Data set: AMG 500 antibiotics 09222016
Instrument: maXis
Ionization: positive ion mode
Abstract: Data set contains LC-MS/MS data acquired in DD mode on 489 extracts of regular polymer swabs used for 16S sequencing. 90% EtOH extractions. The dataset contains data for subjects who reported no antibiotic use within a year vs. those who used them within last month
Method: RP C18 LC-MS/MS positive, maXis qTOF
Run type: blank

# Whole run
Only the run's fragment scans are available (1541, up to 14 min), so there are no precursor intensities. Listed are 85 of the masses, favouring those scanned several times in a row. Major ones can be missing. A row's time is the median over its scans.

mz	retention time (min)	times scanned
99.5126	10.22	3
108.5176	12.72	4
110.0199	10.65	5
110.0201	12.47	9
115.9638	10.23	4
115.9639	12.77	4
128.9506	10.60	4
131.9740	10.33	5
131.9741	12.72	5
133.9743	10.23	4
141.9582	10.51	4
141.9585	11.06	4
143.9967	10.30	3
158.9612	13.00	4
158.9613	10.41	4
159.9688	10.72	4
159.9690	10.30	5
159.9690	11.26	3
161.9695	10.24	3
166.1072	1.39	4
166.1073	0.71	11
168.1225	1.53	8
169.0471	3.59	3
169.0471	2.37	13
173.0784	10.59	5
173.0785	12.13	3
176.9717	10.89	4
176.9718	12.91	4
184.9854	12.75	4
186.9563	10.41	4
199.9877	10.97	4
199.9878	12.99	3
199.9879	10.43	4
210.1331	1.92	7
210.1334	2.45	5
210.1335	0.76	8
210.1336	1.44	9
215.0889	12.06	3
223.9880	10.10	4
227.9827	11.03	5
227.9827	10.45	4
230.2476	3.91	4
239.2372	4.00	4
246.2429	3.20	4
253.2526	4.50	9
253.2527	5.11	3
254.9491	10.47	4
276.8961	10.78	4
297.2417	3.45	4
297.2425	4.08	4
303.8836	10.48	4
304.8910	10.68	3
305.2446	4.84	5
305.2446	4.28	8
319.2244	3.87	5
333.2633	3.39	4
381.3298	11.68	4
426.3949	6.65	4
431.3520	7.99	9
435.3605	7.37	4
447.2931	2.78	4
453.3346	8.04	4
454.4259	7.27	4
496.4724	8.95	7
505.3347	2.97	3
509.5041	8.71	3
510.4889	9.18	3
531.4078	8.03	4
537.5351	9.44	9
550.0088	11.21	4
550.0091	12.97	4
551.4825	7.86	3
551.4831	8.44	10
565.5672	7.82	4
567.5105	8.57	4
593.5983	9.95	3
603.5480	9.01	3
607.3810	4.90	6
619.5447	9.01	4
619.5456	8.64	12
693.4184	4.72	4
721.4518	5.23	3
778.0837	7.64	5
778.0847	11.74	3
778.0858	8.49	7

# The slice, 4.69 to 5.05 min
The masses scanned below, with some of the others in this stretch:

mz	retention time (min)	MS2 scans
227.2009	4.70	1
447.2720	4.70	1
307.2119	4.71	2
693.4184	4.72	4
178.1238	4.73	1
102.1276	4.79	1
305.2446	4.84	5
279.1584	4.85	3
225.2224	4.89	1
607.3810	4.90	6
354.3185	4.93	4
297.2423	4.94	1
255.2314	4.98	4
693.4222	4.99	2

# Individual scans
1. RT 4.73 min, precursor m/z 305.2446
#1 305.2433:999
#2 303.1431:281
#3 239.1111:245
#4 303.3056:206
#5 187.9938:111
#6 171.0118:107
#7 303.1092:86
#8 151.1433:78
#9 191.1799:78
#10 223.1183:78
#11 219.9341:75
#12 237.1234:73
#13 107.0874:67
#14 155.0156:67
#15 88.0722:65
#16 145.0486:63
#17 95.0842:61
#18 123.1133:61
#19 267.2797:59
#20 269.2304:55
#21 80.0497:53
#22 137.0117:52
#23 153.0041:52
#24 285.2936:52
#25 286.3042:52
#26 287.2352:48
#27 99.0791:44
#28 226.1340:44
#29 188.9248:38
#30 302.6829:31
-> Tentative composition C18H34NaO2+. Another ion of the same compound would help confirm this.

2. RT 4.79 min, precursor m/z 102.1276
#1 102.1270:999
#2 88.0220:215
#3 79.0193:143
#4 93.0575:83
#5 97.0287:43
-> The ion is C6H16N+.

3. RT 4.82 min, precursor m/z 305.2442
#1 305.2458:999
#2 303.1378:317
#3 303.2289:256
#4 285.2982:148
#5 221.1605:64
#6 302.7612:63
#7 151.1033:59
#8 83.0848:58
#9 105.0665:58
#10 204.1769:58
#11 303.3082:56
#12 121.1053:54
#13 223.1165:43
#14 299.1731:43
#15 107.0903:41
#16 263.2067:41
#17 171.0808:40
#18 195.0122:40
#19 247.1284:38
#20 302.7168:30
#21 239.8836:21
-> Tentative composition C18H34NaO2+. Another ion of the same compound would help confirm this.

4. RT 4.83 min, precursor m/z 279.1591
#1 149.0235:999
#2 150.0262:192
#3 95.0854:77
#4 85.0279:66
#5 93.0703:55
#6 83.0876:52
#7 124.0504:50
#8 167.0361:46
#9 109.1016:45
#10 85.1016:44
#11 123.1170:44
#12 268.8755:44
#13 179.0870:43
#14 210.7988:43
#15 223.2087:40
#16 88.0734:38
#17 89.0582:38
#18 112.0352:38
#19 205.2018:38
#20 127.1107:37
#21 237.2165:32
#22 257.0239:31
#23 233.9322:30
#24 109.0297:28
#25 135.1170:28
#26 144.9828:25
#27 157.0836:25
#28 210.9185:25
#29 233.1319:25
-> C16H23O4+; most likely C16H22O4 as [M+H]+. No structure assigned. Class: Benzene and substituted derivatives.
Peak assignments:
85.0279 C4H5O2+
85.1016 C6H13+
93.0703 C7H9+
95.0854 C7H11+
109.1016 C8H13+
123.1170 C9H15+
149.0235 C8H5O3+
Chance of each structure for C16H22O4 [M+H]+:
Dibutyl phthalate, CCCCOC(=O)c1ccccc1C(=O)OCCCC (7%)
Diisobutyl phthalate, CC(C)COC(=O)c1ccccc1C(=O)OCC(C)C (3%)
Octyl hydrogen phthalate, CCCCCCCCOC(=O)c1ccccc1C(=O)O (3%)
not listed (87%)

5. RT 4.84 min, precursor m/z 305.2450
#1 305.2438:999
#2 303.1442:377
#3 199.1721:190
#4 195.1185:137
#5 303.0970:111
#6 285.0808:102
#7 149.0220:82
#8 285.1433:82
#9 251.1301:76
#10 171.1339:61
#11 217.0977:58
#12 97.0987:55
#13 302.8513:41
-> The ion is C18H34NaO2+. Another ion of the same compound would help confirm this.

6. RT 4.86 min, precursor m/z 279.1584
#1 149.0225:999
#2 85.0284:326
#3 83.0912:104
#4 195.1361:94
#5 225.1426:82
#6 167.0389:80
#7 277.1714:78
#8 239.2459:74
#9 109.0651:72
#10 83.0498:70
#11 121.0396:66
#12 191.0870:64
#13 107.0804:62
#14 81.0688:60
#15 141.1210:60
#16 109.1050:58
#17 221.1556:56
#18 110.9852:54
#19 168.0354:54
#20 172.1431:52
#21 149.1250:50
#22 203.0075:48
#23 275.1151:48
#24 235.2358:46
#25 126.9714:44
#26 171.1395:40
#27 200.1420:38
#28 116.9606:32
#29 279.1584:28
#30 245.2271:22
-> C16H23O4+; most likely C16H22O4 as [M+H]+. No structure assigned. Class: Benzene and substituted derivatives.
Peak assignments:
81.0688 C6H9+
83.0498 C5H7O+
85.0284 C4H5O2+
109.0651 C7H9O+
149.0225 C8H5O3+
279.1584 C16H23O4+ precursor
Chance of each structure for C16H22O4 [M+H]+:
Octyl hydrogen phthalate, CCCCCCCCOC(=O)c1ccccc1C(=O)O (7%)
Diisobutyl phthalate, CC(C)COC(=O)c1ccccc1C(=O)OCC(C)C (5%)
2-Methyl butyl propyl phthalate, CCCOC(=O)c1ccccc1C(=O)OCC(C)CC (3%)
not listed (85%)

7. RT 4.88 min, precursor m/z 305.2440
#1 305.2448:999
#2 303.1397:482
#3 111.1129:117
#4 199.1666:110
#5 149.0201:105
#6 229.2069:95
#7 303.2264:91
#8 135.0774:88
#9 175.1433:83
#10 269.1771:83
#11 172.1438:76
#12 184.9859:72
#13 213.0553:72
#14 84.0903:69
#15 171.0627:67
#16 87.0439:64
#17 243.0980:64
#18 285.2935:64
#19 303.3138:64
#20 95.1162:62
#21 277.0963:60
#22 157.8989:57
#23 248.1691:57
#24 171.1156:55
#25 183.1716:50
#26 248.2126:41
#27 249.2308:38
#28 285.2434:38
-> Tentative composition C18H34NaO2+. Another ion of the same compound would help confirm this.

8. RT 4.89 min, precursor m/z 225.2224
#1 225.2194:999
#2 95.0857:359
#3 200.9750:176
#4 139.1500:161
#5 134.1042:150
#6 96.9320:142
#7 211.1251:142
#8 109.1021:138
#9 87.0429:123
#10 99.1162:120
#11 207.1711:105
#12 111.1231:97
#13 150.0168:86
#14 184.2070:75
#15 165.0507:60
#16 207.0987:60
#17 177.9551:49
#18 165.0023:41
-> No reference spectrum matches. No formula scored well. Fragments with one fitting formula: 109.1021 C8H13+, 99.1162 C7H15+, 95.0857 C7H11+.

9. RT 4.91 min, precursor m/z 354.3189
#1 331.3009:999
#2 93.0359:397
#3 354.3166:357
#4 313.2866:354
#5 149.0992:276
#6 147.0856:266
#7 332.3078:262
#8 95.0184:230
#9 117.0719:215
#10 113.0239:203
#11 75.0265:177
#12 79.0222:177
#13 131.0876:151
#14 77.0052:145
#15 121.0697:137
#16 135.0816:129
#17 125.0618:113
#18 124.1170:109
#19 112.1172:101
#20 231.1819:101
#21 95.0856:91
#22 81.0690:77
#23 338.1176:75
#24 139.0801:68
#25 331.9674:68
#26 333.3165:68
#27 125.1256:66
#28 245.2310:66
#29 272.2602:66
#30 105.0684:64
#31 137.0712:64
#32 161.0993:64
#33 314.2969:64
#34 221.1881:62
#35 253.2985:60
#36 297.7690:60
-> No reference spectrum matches. No formula scored well. Fragments with one fitting formula: 113.0239 C5H5O3+, 95.0856 C7H11+.

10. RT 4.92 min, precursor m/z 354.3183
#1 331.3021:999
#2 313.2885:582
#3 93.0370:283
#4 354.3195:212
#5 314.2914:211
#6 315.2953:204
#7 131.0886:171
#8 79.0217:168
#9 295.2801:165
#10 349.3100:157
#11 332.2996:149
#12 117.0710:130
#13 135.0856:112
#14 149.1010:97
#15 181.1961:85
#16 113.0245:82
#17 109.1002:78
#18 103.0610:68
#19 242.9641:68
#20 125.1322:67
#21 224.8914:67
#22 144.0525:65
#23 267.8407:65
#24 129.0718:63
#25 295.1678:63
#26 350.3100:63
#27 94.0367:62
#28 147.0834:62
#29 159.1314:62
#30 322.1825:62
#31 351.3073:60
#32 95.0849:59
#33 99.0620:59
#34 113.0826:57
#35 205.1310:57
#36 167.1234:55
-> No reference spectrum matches. No formula scored well. Fragments with one fitting formula: 125.1322 C9H17+, 95.0849 C7H11+.

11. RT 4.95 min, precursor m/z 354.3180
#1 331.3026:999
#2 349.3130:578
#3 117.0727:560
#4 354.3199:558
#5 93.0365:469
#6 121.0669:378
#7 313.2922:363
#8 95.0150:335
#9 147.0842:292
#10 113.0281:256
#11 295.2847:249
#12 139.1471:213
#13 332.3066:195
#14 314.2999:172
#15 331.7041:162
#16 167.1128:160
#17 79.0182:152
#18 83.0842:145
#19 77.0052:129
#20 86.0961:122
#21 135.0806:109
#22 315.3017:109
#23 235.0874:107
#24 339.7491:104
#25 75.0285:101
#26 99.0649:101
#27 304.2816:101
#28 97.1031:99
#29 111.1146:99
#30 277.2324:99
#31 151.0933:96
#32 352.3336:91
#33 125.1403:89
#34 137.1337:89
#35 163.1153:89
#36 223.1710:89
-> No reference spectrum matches. No formula scored well. Fragments with one fitting formula: 139.1471 C10H19+, 86.0961 C5H12N+, 79.0182 C5H3O+.

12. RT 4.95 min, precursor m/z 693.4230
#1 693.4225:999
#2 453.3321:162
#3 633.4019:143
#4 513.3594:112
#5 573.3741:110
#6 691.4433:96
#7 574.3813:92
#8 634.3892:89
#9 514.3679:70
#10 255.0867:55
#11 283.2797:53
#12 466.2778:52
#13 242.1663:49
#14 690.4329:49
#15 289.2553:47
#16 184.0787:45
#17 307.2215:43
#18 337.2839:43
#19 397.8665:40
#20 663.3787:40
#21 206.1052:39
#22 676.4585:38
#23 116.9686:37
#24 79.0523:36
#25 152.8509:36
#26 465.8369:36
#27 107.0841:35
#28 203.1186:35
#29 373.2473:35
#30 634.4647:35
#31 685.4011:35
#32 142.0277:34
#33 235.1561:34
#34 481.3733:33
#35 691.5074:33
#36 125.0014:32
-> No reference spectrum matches. No formula scored well. Mass differences fit C2H4O2 to 633.4019, C6H12O6 to 513.3594.

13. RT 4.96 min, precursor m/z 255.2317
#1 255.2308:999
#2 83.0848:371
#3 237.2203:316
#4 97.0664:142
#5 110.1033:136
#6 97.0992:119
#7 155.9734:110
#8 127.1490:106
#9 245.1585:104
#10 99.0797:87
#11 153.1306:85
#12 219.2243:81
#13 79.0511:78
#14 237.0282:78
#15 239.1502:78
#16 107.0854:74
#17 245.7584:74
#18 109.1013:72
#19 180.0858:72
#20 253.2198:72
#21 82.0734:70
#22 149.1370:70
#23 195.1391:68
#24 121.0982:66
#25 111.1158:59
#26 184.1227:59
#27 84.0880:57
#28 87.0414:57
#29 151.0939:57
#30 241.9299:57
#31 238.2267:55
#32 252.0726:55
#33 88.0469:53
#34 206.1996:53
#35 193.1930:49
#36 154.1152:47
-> The ion is C16H31O2+.

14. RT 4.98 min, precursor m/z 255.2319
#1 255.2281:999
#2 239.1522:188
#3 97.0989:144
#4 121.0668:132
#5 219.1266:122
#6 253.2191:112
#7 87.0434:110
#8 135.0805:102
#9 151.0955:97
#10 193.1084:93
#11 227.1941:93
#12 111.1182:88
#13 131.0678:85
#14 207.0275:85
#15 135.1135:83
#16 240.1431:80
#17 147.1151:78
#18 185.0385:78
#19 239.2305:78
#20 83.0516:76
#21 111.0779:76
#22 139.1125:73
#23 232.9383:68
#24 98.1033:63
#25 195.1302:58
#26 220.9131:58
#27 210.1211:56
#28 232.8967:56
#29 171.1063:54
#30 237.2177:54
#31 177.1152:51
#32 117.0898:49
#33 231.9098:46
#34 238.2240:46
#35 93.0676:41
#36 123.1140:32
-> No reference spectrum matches. No formula scored well. Fragments with one fitting formula: 139.1125 C9H15O+, 87.0434 C4H7O2+.

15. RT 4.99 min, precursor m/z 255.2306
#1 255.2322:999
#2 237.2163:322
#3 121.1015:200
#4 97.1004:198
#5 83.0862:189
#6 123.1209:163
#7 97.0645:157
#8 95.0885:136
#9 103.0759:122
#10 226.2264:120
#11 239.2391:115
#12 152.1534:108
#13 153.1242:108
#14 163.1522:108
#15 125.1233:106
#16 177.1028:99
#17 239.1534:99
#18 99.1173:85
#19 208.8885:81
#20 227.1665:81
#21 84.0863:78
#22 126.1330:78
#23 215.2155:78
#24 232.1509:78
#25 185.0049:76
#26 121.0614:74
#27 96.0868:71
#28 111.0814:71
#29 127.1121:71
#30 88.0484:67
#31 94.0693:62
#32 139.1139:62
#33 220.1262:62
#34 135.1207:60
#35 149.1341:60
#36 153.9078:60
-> Tentative composition C16H31O2+. This scan alone may not settle the call.

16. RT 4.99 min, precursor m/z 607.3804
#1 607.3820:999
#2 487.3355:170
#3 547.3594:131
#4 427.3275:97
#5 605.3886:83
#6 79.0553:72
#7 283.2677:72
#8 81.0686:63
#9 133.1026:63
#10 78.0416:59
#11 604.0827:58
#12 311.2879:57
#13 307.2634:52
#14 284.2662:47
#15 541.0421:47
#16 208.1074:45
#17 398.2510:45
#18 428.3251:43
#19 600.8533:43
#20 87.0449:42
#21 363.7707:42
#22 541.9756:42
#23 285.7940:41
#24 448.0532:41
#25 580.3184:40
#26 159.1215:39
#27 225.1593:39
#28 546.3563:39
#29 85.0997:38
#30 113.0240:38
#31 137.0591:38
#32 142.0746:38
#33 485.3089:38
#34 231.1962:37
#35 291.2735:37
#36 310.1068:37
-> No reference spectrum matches. No formula scored well. Mass differences fit C2H4O2 to 547.3594. Fragments with one fitting formula: 113.0240 C5H5O3+, 87.0449 C4H7O2+.

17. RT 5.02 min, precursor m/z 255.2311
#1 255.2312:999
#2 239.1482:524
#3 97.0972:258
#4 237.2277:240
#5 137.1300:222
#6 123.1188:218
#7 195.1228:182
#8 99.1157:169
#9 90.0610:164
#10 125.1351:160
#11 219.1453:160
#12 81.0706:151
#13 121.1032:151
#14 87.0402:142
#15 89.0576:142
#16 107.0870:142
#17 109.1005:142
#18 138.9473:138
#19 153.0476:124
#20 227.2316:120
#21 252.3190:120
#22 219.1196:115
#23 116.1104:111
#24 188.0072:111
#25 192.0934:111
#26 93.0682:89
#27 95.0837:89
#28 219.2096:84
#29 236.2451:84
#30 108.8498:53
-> Tentative composition C16H31O2+. Some main peaks are unassigned, so the spectrum may be mixed.

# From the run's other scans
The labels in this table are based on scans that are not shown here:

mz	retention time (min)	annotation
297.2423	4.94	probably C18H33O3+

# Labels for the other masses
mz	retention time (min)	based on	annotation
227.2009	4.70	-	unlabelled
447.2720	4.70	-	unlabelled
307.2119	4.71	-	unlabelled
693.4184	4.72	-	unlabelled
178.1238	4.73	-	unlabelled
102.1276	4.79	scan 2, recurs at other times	probably C6H16N+ (perhaps background, or a peak's tail)
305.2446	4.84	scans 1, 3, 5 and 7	tentatively C18H34NaO2+
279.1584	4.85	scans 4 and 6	probably C16H22O4 [M+H]+
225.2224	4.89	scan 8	unlabelled
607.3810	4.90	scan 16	unlabelled
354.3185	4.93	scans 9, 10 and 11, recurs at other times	unlabelled (perhaps background, or a peak's tail)
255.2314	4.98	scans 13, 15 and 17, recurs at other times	probably C16H31O2+ (perhaps background, or a peak's tail)
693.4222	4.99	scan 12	unlabelled